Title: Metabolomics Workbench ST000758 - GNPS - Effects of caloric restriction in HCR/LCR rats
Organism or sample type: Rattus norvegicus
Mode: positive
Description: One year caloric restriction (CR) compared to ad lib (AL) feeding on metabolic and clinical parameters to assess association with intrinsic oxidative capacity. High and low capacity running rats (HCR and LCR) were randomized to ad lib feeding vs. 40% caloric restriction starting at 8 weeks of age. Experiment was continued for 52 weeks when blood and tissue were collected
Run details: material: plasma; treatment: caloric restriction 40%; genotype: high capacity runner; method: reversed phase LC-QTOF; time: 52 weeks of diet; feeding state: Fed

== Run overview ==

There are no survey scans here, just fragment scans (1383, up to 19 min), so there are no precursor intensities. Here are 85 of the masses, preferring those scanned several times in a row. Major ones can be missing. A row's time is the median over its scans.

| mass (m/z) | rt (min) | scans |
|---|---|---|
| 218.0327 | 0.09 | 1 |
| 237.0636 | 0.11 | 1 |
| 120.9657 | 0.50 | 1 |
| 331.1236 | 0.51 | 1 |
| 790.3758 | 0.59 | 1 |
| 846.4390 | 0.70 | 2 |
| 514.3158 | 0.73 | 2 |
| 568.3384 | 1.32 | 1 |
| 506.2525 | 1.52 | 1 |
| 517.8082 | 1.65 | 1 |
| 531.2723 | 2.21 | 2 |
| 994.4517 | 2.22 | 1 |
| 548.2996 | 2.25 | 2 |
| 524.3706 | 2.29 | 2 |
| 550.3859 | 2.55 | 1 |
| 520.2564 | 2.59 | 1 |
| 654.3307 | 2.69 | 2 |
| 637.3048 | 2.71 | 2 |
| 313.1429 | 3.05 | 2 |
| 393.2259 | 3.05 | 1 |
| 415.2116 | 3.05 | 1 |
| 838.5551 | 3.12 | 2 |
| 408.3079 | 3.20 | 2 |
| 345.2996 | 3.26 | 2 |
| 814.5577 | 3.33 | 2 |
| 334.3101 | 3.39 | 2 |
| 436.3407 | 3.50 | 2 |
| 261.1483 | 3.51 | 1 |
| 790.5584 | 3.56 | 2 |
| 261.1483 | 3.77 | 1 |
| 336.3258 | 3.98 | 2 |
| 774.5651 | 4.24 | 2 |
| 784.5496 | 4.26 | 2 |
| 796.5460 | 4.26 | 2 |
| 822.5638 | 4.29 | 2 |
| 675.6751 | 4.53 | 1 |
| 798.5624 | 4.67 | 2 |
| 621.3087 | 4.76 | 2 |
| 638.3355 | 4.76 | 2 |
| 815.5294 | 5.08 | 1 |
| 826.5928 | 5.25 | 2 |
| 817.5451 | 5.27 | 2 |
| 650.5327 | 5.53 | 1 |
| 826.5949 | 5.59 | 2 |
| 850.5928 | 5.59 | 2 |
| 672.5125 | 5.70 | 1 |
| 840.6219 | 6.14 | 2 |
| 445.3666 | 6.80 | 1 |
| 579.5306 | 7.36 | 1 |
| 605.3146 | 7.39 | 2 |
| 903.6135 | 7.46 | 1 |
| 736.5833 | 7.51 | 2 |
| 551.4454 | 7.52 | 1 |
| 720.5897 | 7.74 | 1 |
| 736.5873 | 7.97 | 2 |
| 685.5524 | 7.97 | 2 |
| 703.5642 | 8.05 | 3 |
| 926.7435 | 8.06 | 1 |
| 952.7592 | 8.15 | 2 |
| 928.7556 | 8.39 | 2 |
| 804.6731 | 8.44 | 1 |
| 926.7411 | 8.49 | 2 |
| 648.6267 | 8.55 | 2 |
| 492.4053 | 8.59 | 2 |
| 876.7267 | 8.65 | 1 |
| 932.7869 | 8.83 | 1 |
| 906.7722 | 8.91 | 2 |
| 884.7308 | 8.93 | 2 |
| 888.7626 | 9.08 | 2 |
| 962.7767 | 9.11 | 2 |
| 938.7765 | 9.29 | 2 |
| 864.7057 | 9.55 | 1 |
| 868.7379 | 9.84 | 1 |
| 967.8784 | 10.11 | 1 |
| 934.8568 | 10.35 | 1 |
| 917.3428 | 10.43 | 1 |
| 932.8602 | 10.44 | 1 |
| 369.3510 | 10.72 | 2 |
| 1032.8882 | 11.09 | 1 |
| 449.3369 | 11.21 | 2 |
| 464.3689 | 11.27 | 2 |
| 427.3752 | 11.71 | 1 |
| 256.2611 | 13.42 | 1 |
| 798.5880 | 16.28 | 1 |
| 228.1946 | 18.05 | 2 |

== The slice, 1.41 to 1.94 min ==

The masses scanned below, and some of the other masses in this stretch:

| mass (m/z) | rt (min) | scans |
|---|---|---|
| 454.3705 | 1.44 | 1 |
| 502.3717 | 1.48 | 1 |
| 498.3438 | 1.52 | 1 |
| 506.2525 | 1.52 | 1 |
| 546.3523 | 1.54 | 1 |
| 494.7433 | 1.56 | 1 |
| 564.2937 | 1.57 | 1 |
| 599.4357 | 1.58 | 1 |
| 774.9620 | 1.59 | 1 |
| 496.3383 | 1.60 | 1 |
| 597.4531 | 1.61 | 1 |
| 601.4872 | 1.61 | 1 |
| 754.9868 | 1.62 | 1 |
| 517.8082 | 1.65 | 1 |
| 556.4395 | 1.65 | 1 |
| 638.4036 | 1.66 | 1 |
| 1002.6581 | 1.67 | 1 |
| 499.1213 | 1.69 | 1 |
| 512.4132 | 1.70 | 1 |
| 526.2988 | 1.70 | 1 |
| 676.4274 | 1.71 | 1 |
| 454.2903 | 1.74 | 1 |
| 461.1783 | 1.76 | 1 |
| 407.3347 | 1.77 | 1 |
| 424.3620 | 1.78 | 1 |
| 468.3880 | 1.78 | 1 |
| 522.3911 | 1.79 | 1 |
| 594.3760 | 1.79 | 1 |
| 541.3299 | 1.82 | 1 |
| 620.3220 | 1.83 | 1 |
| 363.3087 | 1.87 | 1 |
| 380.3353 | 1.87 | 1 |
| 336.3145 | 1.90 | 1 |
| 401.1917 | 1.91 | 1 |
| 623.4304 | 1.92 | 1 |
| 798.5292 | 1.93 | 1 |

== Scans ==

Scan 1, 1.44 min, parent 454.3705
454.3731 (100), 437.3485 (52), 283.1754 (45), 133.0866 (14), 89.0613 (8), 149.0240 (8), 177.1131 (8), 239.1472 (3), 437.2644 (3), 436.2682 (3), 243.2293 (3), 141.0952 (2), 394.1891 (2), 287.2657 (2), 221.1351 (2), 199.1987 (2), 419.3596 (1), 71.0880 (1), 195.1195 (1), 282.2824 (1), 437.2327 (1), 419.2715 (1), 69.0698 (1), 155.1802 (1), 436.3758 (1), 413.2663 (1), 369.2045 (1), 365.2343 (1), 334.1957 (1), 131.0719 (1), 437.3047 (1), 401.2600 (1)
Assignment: Tentatively CCCCCCCCCCCOCCOCCOCCOCCOCCOCCO or a related isomer (C23H48O7, [M+NH4]+).
Possible structures for C23H48O7 [M+NH4]+ (probability):
CCCCCCCCCCCOCCOCCOCCOCCOCCOCCO 0.39
CCCCCCCCCC(C)OCCOCCOCCOCCOCCOCCO (in silico) 0.03
other 0.58
Annotated peaks:
m/z 454.3731 C23H52NO7+ (precursor)
m/z 437.3485 C23H49O7+
m/z 283.1754 C12H27O7+
m/z 177.1131 C8H17O4+
m/z 133.0866 C6H13O3+

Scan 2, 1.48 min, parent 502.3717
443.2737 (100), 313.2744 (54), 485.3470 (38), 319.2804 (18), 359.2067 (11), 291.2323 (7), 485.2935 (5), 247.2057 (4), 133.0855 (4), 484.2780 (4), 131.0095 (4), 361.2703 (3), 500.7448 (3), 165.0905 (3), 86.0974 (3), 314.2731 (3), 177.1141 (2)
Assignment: Best ion formula, uncertain: C27H52NO7+.

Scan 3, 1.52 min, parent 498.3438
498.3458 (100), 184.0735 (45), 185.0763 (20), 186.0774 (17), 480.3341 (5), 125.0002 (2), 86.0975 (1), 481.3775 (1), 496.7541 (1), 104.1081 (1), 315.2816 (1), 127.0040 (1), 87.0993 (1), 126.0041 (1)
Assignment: Best ion formula, uncertain: C24H51NO7P+. The selected precursor is its M+2 isotope peak.

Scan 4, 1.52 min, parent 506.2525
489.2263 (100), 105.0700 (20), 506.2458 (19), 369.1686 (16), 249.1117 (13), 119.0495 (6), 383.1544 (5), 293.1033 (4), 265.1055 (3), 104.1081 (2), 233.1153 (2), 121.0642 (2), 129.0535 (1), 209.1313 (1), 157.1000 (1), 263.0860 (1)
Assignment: Best ion formula, uncertain: C30H36NO6+.
Annotated peaks:
m/z 489.2263 C30H33O6+
m/z 369.1686 C22H25O5+
m/z 249.1117 C14H17O4+
m/z 119.0495 C8H7O+
m/z 105.0700 C8H9+

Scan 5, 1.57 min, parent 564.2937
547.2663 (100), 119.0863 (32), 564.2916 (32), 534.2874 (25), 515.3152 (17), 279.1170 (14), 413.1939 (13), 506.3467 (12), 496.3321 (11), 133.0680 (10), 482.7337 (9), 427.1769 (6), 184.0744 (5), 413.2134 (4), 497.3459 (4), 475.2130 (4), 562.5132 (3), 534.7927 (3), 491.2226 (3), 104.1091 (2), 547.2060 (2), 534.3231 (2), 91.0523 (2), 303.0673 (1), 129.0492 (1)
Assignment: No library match. Candidate ion formulas, none certain: C25H46N3O9S+ 0.17. Precursor loses CH2O to 534.2874. Fragments with one fitting formula: 119.0863 C9H11+.

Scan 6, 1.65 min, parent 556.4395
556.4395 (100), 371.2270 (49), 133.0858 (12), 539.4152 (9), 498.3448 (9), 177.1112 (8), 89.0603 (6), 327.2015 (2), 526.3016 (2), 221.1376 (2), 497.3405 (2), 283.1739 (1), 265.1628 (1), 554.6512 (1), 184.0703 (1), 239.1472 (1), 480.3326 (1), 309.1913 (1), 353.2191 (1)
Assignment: Likely Octaethylene glycol monododecyl ether, CCCCCCCCCCCCOCCOCCOCCOCCOCCOCCOCCOCCO or a close isomer (C28H58O9, [M+NH4]+).
Annotated peaks:
m/z 556.4395 C28H62NO9+ (precursor)
m/z 539.4152 C28H59O9+
m/z 371.2270 C16H35O9+
m/z 327.2015 C14H31O8+
m/z 221.1376 C10H21O5+
m/z 133.0858 C6H13O3+
m/z 89.0603 C4H9O2+

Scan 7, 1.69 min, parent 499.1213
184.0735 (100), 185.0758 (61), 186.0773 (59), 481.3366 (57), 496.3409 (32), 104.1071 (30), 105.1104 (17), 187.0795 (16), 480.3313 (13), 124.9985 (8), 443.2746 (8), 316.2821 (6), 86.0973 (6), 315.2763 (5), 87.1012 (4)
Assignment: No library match. Formula: undetermined. Fragments with one fitting formula: 104.1071 C5H14NO+, 86.0973 C5H12N+.

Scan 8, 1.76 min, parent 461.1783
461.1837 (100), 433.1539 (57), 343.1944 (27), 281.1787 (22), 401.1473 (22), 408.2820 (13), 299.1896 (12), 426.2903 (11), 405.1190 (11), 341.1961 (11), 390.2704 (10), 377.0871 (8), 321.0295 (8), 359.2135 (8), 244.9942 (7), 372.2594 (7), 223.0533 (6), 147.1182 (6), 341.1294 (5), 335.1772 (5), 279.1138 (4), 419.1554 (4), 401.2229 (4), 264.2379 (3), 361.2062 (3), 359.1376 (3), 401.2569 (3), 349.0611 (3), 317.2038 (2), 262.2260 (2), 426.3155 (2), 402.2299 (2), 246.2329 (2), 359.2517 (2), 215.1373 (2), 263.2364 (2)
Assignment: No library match. Formula: undetermined. Precursor loses C4H8 to 405.1190. Fragments with one fitting formula: 147.1182 C11H15+.

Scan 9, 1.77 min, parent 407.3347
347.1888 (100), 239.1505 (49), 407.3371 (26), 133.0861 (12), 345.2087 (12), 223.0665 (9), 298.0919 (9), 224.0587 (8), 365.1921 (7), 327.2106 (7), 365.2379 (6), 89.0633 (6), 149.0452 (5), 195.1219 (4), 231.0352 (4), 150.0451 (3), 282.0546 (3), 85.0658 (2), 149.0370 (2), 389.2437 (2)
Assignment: Likely formula C22H46O6 ([M+H]+, ion C22H47O6+).

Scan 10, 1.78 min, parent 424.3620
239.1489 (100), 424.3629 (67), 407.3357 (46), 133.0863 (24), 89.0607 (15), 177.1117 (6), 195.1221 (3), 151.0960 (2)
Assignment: Comes out with scan 9, and the two masses fit one molecule, C22H46O6, as [M+H]+ there and [M+NH4]+ here. Likely Laureth-5, CCCCCCCCCCCCOCCOCCOCCOCCOCCO or a close isomer (C22H46O6, [M+NH4]+).
Annotated peaks:
m/z 424.3629 C22H50NO6+ (precursor)
m/z 407.3357 C22H47O6+
m/z 239.1489 C10H23O6+

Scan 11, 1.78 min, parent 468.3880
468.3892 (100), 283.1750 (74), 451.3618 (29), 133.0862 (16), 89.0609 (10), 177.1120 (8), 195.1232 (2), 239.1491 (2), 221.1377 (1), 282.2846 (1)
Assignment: Likely formula C24H50O7 ([M+NH4]+, ion C24H54NO7+).
Possible structures for C24H50O7 [M+NH4]+ (probability):
Hexaethylene glycol monododecyl ether, CCCCCCCCCCCCOCCOCCOCCOCCOCCOCCO 0.45
CCCCCCCCCCC(C)OCCOCCOCCOCCOCCOCCO (in silico) 0.04
CCCCCCCC(CCCC)OCCOCCOCCOCCOCCOCCO 0.03
other 0.48
Annotated peaks:
m/z 468.3892 C24H54NO7+ (precursor)
m/z 451.3618 C24H51O7+
m/z 283.1750 C12H27O7+

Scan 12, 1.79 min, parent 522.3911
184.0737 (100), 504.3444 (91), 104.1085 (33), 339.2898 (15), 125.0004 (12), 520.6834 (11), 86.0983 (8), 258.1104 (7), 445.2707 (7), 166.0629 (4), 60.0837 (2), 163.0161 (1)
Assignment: A weak lead: LPC O-19:1, C27H56NO6P, [M+H]+.

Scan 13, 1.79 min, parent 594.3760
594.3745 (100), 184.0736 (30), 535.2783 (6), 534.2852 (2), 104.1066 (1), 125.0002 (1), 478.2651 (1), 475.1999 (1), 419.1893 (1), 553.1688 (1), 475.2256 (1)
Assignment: Composition C29H57NO9P+; not identified further.
Annotated peaks:
m/z 594.3745 C29H57NO9P+ (precursor)
m/z 184.0736 C5H15NO4P+
m/z 125.0002 C2H6O4P+
m/z 104.1066 C5H14NO+

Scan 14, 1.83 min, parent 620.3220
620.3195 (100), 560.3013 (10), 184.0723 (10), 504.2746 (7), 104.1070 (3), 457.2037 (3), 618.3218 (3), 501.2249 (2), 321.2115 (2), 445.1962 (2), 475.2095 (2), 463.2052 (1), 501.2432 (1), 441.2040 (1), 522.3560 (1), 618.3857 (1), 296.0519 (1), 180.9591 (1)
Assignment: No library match. Formula: undetermined. Precursor loses C2H4O2 to 560.3013. Fragments with one fitting formula: 104.1070 C5H14NO+.

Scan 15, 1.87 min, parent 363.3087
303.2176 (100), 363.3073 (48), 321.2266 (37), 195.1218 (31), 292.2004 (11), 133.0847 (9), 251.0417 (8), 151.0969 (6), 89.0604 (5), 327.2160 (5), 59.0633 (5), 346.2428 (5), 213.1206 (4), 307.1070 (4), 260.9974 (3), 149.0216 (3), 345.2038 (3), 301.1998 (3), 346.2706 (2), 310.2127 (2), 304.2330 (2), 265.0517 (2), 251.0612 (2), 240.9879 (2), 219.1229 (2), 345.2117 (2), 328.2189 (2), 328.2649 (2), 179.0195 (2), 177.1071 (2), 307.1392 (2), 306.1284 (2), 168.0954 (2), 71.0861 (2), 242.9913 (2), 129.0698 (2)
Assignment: Composition C20H43O5+; not identified further. This scan alone may not settle the call. Some main peaks are unassigned, so the spectrum may be mixed.

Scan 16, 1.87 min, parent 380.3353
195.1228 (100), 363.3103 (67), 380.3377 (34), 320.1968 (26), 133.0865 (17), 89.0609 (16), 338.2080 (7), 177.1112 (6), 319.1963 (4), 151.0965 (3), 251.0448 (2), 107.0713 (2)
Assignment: Likely 3,6,9,12-Tetraoxatetracosan-1-ol, CCCCCCCCCCCCOCCOCCOCCOCCO or a close isomer (C20H42O5, [M+NH4]+).
Annotated peaks:
m/z 380.3377 C20H46NO5+ (precursor)
m/z 363.3103 C20H43O5+
m/z 195.1228 C8H19O5+

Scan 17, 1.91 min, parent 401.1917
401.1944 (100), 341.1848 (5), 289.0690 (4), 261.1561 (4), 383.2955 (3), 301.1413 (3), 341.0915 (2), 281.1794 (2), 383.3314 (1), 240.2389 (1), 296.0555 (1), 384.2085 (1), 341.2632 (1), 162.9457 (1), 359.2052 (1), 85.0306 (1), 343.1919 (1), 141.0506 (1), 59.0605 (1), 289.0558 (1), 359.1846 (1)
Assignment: Best ion formula, uncertain: C21H30NaO6+.

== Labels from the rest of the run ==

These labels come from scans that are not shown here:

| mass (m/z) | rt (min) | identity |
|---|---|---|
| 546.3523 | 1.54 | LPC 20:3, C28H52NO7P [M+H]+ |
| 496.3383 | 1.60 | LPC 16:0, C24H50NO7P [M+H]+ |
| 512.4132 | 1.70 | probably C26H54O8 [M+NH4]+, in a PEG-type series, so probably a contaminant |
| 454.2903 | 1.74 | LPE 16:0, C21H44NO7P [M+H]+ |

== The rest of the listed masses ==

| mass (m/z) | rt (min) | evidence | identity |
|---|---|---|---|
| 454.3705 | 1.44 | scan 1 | tentatively CCCCCCCCCCCOCCOCCOCCOCCOCCOCCO or an isomer, C23H48O7 [M+NH4]+, usually a lab contaminant |
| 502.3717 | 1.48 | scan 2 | tentatively C27H52NO7+ |
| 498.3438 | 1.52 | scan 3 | perhaps an isotope peak of C24H51NO7P+ |
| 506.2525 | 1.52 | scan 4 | tentatively C30H36NO6+ |
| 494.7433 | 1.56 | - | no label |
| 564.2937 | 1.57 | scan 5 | no label |
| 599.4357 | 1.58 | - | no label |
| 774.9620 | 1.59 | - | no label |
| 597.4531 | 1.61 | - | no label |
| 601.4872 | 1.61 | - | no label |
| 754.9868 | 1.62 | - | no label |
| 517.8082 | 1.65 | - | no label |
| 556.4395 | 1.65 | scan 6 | likely Octaethylene glycol monododecyl ether or an isomer, C28H58O9 [M+NH4]+, usually a lab contaminant |
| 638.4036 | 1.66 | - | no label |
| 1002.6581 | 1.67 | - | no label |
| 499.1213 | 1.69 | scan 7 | no label |
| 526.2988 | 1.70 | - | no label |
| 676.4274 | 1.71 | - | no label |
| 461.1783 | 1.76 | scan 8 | no label |
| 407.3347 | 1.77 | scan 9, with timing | probably [M+H]+ of the molecule that gives 424.3620 (likely Laureth-5 or an isomer), usually a lab contaminant |
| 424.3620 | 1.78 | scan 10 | likely Laureth-5 or an isomer, C22H46O6 [M+NH4]+, usually a lab contaminant |
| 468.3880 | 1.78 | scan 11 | probably C24H50O7 [M+NH4]+, in a PEG-type series, so probably a contaminant |
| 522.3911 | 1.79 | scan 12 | tentatively LPC O-19:1, C27H56NO6P [M+H]+ |
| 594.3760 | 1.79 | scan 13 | C29H57NO9P+ |
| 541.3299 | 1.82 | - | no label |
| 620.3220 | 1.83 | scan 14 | no label |
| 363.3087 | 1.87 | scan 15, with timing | probably [M+H]+ of the molecule that gives 380.3353 (likely 3,6,9,12-Tetraoxatetracosan-1-ol or an isomer), usually a lab contaminant |
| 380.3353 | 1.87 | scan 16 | likely 3,6,9,12-Tetraoxatetracosan-1-ol or an isomer, C20H42O5 [M+NH4]+, usually a lab contaminant |
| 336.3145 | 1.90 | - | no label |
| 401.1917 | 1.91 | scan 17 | tentatively C21H30NaO6+ |
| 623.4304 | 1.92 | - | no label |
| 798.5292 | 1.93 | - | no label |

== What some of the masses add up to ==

- At 1.78 min, 2 masses probably come from one molecule, likely Laureth-5 or an isomer (C22H46O6), usually a lab contaminant: 424.3620 [M+NH4]+ and 407.3347 [M+H]+.
- At 1.87 min, 2 masses probably come from one molecule, likely 3,6,9,12-Tetraoxatetracosan-1-ol or an isomer (C20H42O5), usually a lab contaminant: 380.3353 [M+NH4]+ and 363.3087 [M+H]+.